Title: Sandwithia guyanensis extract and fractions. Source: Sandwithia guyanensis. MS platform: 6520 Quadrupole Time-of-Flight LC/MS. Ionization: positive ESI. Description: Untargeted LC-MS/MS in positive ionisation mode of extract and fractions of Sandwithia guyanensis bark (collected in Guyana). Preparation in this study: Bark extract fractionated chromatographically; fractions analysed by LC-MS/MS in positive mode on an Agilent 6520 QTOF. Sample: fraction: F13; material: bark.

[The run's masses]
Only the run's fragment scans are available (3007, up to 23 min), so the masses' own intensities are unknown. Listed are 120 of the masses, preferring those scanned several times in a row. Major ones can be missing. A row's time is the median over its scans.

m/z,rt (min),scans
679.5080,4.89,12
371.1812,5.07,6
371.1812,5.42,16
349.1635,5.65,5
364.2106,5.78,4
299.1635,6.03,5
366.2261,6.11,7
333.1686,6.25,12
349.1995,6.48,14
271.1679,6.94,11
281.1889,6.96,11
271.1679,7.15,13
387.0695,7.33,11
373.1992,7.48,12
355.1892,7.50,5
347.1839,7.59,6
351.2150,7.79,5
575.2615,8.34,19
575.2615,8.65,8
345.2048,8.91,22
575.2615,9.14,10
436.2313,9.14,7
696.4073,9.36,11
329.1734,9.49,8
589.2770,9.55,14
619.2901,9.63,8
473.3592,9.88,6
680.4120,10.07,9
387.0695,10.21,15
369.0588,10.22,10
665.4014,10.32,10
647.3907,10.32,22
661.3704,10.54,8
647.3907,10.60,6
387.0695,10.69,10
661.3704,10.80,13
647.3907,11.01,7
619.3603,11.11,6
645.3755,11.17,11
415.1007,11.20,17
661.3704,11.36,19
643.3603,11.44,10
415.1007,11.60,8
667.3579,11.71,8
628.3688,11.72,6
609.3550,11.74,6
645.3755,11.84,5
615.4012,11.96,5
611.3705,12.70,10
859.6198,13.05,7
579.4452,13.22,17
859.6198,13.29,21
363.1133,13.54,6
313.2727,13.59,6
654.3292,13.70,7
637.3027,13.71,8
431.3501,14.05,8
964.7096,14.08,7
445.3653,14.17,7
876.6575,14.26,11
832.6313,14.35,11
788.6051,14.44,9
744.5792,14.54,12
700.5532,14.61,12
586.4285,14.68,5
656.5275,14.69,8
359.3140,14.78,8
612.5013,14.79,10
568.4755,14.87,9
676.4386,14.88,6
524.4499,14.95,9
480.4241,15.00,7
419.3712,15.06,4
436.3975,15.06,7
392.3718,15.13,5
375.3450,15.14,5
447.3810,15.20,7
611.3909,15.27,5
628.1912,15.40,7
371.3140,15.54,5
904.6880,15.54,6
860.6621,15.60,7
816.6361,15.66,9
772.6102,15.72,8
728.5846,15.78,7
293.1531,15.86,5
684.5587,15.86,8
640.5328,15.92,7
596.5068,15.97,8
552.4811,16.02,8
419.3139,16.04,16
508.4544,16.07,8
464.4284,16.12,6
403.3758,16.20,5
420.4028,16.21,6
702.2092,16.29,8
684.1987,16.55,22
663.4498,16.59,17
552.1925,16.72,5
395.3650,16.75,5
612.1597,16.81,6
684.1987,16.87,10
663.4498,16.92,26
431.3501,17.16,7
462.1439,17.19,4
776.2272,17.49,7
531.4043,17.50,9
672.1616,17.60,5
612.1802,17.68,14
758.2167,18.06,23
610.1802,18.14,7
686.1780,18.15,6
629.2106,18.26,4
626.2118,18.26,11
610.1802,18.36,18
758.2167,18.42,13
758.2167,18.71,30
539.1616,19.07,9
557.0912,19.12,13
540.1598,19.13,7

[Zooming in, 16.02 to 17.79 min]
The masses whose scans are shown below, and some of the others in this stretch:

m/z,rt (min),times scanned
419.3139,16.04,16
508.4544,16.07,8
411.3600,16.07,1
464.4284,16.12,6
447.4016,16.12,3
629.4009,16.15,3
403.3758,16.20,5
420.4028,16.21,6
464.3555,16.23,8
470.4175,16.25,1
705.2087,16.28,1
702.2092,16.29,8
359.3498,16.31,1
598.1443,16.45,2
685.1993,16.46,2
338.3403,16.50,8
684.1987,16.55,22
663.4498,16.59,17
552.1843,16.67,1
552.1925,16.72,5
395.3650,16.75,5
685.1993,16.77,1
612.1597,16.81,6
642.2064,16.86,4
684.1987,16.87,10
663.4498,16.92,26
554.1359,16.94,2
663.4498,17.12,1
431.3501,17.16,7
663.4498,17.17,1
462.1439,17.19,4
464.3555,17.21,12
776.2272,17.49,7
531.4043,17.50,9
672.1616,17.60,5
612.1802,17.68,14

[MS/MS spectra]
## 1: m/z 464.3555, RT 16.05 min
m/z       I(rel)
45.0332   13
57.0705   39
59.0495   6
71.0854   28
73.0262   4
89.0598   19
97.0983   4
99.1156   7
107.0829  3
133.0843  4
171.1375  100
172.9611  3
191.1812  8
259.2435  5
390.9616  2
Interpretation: [M+NH4]+ of C24H46O7; probably Tetraethylene glycol di(2-ethylhexanoate), CCCCC(CC)C(=O)OCCOCCOCCOCCOC(=O)C(CC)CCCC or a near isomer.
Structure candidates for C24H46O7 [M+NH4]+, most likely first:
Tetraethylene glycol di(2-ethylhexanoate), CCCCC(CC)C(=O)OCCOCCOCCOCCOC(=O)C(CC)CCCC: 44%
none of these: 56%
Peak formulas, by exact mass:
45.0332: C2H5O+
57.0705: C4H9+
59.0495: C3H7O+
71.0854: C5H11+
171.1375: C10H19O2+

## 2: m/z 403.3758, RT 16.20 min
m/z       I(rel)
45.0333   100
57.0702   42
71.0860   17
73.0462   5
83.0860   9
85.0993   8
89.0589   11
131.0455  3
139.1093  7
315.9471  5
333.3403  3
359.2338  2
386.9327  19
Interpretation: Ion formula probably C24H51O4+. A better scan would help confirm this.
Structure candidates for C24H50O4 [M+H]+, most likely first:
2-[2-(2-octadecoxyethoxy)ethoxy]ethanol, CCCCCCCCCCCCCCCCCCOCCOCCOCCO: 29%
none of these: 71%
Peak formulas, by exact mass:
45.0333: C2H5O+
57.0702: C4H9+
71.0860: C5H11+
83.0860: C6H11+

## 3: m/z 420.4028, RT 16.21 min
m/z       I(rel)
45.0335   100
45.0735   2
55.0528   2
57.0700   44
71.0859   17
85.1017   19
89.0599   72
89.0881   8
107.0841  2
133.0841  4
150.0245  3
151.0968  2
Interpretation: Tentatively 2-[2-(2-octadecoxyethoxy)ethoxy]ethanol, CCCCCCCCCCCCCCCCCCOCCOCCOCCO or a related isomer (C24H50O4, [M+NH4]+).
Peak formulas, by exact mass:
45.0335: C2H5O+
57.0700: C4H9+
71.0859: C5H11+
85.1017: C6H13+

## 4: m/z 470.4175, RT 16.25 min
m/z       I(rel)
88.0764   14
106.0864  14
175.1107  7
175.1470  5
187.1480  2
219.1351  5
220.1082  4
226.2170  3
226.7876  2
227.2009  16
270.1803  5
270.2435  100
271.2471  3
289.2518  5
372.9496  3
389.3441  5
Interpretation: Likely formula C28H55NO4 ([M+H]+, ion C28H56NO4+). Likely class: Fatty Acyls.
Structure candidates for C28H55NO4 [M+H]+, most likely first:
2-[dodecanoyl(2-hydroxyethyl)amino]ethyl dodecanoate, CCCCCCCCCCCC(=O)OCCN(CCO)C(=O)CCCCCCCCCCC: 43%
2-(2-dodecanoyloxyethylamino)ethyl dodecanoate, CCCCCCCCCCCC(=O)OCCNCCOC(=O)CCCCCCCCCCC: 8%
none of these: 49%
Peak formulas, by exact mass:
88.0764: C4H10NO+
106.0864: C4H12NO2+
227.2009: C14H27O2+
270.2435: C16H32NO2+

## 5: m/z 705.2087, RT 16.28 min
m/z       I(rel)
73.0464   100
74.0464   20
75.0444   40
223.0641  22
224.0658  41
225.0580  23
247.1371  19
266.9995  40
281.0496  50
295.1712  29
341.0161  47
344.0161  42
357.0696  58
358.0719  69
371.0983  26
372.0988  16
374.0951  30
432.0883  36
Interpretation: Likely siloxane background ion. A better scan would help confirm this.

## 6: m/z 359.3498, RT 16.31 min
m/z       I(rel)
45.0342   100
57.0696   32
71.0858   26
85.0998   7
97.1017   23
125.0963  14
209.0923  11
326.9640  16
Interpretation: Likely formula C22H46O3 ([M+H]+, ion C22H47O3+).
Structure candidates for C22H46O3 [M+H]+, most likely first:
2-(2-octadecoxyethoxy)ethanol, CCCCCCCCCCCCCCCCCCOCCOCCO: 46%
none of these: 54%
Peak formulas, by exact mass:
45.0342: C2H5O+
57.0696: C4H9+
71.0858: C5H11+
97.1017: C7H13+
125.0963: C8H13O+

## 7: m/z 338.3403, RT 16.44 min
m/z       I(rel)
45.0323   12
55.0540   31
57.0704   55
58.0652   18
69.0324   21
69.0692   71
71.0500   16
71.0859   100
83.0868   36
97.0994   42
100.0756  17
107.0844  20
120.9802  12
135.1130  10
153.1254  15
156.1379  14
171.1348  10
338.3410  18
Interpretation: The ion is C22H44NO+.
Peak formulas, by exact mass:
55.0540: C4H7+
57.0704: C4H9+
58.0652: C3H8N+
69.0692: C5H9+
71.0500: C4H7O+
71.0859: C5H11+
100.0756: C5H10NO+
156.1379: C9H18NO+
338.3410: precursor

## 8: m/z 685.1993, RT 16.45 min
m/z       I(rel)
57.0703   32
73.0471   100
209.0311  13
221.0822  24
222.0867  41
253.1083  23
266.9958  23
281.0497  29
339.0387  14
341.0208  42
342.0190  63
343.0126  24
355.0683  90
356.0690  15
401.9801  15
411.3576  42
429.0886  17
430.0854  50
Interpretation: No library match. No formula scored well. Small ions: 57.0703 C4H9+.

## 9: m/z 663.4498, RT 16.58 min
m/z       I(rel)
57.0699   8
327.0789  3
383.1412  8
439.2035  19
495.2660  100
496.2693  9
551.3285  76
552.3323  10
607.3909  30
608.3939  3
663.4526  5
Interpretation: Tris(2,4-di-tert-butylphenyl)phosphate, C42H63O4P, [M+H]+, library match (level 2). SMILES CC(C)(C)c1ccc(OP(=O)(Oc2ccc(C(C)(C)C)cc2C(C)(C)C)Oc2ccc(C(C)(C)C)cc2C(C)(C)C)c(C(C)(C)C)c1 Stereochemistry is not determined.
Peak formulas, by exact mass:
383.1412: C22H24O4P+
439.2035: C26H32O4P+
495.2660: C30H40O4P+
551.3285: C34H48O4P+
607.3909: C38H56O4P+
663.4526: precursor

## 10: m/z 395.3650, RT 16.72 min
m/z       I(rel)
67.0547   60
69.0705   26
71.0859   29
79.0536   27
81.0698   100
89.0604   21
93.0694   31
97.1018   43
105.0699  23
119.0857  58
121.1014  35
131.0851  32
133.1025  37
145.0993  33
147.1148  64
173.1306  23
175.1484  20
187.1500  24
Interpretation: Likely formula C29H50O2 ([M+H-2H2O]+, ion C29H47+).
Peak formulas, by exact mass:
67.0547: C5H7+
69.0705: C5H9+
71.0859: C5H11+
79.0536: C6H7+
81.0698: C6H9+
93.0694: C7H9+
97.1018: C7H13+
105.0699: C8H9+
119.0857: C9H11+
121.1014: C9H13+
131.0851: C10H11+
175.1484: C13H19+

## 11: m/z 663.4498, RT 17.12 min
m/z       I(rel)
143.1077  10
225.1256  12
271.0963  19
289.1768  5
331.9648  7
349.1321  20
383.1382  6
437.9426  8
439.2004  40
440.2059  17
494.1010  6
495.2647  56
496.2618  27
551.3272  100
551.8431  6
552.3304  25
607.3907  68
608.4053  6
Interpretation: Likely Tris(2,4-di-tert-butylphenyl)phosphate, CC(C)(C)c1ccc(OP(=O)(Oc2ccc(C(C)(C)C)cc2C(C)(C)C)Oc2ccc(C(C)(C)C)cc2C(C)(C)C)c(C(C)(C)C)c1 (C42H63O4P, [M+H]+).
Structure candidates for C42H63O4P [M+H]+, most likely first:
Tris(2,4-di-tert-butylphenyl)phosphate, CC(C)(C)c1ccc(OP(=O)(Oc2ccc(C(C)(C)C)cc2C(C)(C)C)Oc2ccc(C(C)(C)C)cc2C(C)(C)C)c(C(C)(C)C)c1: 79%
none of these: 21%
Peak formulas, by exact mass:
225.1256: C9H22O4P+
495.2647: C30H40O4P+
551.3272: C34H48O4P+
607.3907: C38H56O4P+

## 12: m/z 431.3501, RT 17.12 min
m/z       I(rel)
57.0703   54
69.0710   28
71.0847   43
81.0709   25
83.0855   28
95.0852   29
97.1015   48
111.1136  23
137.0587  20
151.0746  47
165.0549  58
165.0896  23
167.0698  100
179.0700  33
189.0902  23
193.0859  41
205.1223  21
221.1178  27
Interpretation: Likely formula C28H46O3 ([M+H]+, ion C28H47O3+).
Structure candidates for C28H46O3 [M+H]+, most likely first:
CC(=CCC1=C(O)C(C)=C(C)C(=O)C1=O)CCCC(C)CCCC(C)CCCC(C)C: 25%
CC1=C(C)C2=C(CCC(C)(CCCC(C)CCCC(C)CCCC(C)C)O2)C(=O)C1=O: 19%
2-hexadecyl-2,7,8-trimethyl-3,4-dihydrochromene-5,6-dione, CCCCCCCCCCCCCCCCC1(C)CCC2=C(O1)C(C)=C(C)C(=O)C2=O: 3%
none of these: 53%
Peak formulas, by exact mass:
57.0703: C4H9+
71.0847: C5H11+
83.0855: C6H11+
95.0852: C7H11+
97.1015: C7H13+
151.0746: C9H11O2+
165.0549: C9H9O3+
167.0698: C9H11O3+
179.0700: C10H11O3+
189.0902: C12H13O2+
193.0859: C11H13O3+
205.1223: C13H17O2+
221.1178: C13H17O3+

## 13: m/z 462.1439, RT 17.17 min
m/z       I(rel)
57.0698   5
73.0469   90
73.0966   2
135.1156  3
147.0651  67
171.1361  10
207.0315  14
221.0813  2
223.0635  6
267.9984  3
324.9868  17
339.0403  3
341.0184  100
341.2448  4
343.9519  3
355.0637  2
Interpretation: Likely siloxane background ion.

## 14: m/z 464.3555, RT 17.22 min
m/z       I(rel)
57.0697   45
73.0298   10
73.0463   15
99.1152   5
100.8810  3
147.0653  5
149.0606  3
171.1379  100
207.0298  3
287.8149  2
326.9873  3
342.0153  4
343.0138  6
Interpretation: Likely Tetraethylene glycol di(2-ethylhexanoate), CCCCC(CC)C(=O)OCCOCCOCCOCCOC(=O)C(CC)CCCC (C24H46O7, [M+NH4]+). A better scan would help confirm this.
Structure candidates for C24H46O7 [M+NH4]+, most likely first:
Tetraethylene glycol di(2-ethylhexanoate), CCCCC(CC)C(=O)OCCOCCOCCOCCOC(=O)C(CC)CCCC: 70%
none of these: 30%
Peak formulas, by exact mass:
57.0697: C4H9+ (piece *CCCC)
147.0653: C6H11O4+
171.1379: C10H19O2+ (piece *CCOC(=O)C(CC)CCCC)

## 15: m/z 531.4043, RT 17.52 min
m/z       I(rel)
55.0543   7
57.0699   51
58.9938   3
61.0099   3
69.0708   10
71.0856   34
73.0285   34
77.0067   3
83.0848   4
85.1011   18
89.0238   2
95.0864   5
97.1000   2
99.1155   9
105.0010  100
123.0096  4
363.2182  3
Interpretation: [M+H]+ of C30H58O5S; probably CCCCCCCCCCCCOC(=O)CCSCCC(=O)OCCCCCCC(O)CCCCC or a near isomer. Likely class: Carboxylic acids and derivatives.
Peak formulas, by exact mass:
55.0543: C4H7+
57.0699: C4H9+
69.0708: C5H9+
71.0856: C5H11+
73.0285: C3H5O2+
85.1011: C6H13+
95.0864: C7H11+
105.0010: C3H5O2S+

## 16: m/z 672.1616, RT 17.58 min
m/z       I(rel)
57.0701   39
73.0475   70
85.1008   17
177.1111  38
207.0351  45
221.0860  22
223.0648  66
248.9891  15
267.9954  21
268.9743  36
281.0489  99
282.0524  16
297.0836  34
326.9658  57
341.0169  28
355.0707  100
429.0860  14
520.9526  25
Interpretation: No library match. No formula scored well. Small ions: 85.1008 C6H13+, 57.0701 C4H9+.

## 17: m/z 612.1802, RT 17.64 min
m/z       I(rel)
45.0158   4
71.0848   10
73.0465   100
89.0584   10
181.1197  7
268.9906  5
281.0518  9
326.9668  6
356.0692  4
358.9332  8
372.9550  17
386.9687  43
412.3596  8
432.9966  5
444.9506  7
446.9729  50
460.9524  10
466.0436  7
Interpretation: Likely siloxane background ion.

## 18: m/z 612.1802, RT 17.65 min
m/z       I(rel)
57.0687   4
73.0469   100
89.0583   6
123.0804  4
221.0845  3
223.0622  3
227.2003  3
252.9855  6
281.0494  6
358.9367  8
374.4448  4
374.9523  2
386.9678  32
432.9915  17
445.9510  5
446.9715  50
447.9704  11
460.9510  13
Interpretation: Likely siloxane background ion.

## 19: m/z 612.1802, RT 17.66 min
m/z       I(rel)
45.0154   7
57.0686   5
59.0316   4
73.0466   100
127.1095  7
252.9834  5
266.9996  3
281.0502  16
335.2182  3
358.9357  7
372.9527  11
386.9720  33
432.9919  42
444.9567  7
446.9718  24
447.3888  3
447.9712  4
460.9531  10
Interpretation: Likely siloxane background ion.

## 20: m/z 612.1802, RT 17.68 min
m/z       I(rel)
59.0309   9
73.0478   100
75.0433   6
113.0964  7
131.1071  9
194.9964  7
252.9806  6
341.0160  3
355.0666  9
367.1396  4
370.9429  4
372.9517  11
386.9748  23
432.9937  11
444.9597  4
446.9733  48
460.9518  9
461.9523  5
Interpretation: Likely siloxane background ion.

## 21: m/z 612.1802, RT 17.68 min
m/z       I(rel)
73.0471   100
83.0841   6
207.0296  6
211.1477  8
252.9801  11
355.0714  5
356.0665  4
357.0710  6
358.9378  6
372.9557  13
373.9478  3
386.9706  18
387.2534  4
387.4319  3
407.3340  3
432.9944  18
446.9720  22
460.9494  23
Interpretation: Likely siloxane background ion.

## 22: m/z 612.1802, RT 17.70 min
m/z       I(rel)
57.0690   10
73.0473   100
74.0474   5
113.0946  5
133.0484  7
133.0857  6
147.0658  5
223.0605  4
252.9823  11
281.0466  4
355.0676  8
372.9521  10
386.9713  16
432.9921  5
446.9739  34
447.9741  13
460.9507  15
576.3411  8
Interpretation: Likely siloxane background ion.

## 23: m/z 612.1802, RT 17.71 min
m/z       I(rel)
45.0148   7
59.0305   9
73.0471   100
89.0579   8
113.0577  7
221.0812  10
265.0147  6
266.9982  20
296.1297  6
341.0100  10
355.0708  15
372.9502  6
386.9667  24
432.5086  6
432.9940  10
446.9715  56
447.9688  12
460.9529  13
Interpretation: Likely siloxane background ion.

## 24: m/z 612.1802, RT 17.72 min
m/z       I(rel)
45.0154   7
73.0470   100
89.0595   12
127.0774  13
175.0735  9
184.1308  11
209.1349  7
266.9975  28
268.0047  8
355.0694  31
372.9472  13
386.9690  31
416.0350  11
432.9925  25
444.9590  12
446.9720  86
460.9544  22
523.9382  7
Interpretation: Likely siloxane background ion.

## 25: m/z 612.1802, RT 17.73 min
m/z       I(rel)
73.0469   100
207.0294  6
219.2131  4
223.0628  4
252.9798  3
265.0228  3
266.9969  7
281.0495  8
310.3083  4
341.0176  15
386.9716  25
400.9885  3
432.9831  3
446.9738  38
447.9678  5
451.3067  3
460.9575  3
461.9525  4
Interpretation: Likely siloxane background ion.

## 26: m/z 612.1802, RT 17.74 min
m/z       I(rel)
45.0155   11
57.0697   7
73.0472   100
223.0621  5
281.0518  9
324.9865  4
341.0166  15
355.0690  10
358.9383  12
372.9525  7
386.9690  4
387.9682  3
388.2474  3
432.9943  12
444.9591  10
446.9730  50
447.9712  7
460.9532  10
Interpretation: Likely siloxane background ion.

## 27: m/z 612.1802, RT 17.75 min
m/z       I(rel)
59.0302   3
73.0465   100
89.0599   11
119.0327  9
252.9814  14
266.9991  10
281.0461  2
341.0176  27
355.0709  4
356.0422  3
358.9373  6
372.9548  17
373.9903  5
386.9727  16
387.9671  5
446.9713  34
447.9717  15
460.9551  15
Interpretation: Likely siloxane background ion.

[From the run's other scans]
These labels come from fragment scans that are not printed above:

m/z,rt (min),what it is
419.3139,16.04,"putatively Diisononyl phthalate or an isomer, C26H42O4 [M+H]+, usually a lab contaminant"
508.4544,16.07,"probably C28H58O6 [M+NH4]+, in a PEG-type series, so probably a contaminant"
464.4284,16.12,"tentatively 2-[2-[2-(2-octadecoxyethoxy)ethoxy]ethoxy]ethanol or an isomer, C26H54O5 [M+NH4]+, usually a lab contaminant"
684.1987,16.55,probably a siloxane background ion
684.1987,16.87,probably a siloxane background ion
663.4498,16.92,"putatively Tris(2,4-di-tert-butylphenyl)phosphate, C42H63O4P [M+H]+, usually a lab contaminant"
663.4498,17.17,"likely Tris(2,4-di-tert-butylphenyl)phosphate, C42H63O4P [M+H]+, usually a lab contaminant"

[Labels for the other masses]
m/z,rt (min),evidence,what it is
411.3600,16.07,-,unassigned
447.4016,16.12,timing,"probably [M+H]+ of the molecule that gives 464.4284 (C26H54O5), usually a lab contaminant"
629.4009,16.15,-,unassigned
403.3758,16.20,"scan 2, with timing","probably [M+H]+ of the molecule that gives 420.4028 (tentatively 2-[2-(2-octadecoxyethoxy)ethoxy]ethanol or an isomer), usually a lab contaminant"
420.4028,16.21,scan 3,"tentatively 2-[2-(2-octadecoxyethoxy)ethoxy]ethanol or an isomer, C24H50O4 [M+NH4]+, usually a lab contaminant"
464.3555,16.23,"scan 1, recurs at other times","likely Tetraethylene glycol di(2-ethylhexanoate) or an isomer, C24H46O7 [M+NH4]+, usually a lab contaminant (perhaps background, or a peak's tail)"
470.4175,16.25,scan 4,probably C28H55NO4 [M+H]+
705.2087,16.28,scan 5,probably a siloxane background ion
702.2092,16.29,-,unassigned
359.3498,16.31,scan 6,probably C22H46O3 [M+H]+
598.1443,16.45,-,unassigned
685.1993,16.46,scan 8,unassigned
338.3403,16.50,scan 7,C22H44NO+
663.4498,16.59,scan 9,"putatively Tris(2,4-di-tert-butylphenyl)phosphate, C42H63O4P [M+H]+, usually a lab contaminant"
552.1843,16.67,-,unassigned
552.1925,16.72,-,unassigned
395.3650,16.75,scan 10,probably C29H50O2 [M+H-2H2O]+
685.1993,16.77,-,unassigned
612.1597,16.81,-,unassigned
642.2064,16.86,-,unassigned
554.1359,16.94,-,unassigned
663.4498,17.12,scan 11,"likely Tris(2,4-di-tert-butylphenyl)phosphate, C42H63O4P [M+H]+, usually a lab contaminant"
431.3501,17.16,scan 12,probably C28H46O3 [M+H]+
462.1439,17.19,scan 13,probably a siloxane background ion
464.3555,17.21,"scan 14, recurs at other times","likely Tetraethylene glycol di(2-ethylhexanoate), C24H46O7 [M+NH4]+, usually a lab contaminant (perhaps background, or a peak's tail)"
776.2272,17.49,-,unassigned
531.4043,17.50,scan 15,"likely CCCCCCCCCCCCOC(=O)CCSCCC(=O)OCCCCCCC(O)CCCCC or an isomer, C30H58O5S [M+H]+, usually a lab contaminant"
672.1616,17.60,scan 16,unassigned
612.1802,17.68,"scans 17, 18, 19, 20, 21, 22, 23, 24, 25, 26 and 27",probably a siloxane background ion

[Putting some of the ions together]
- At 16.12 min, 2 masses probably come from one molecule, tentatively 2-[2-[2-(2-octadecoxyethoxy)ethoxy]ethoxy]ethanol or an isomer (C26H54O5), usually a lab contaminant: 464.4284 [M+NH4]+ and 447.4016 [M+H]+.
- At 16.21 min, 2 masses probably come from one molecule, tentatively 2-[2-(2-octadecoxyethoxy)ethoxy]ethanol or an isomer (C24H50O4), usually a lab contaminant: 420.4028 [M+NH4]+ and 403.3758 [M+H]+.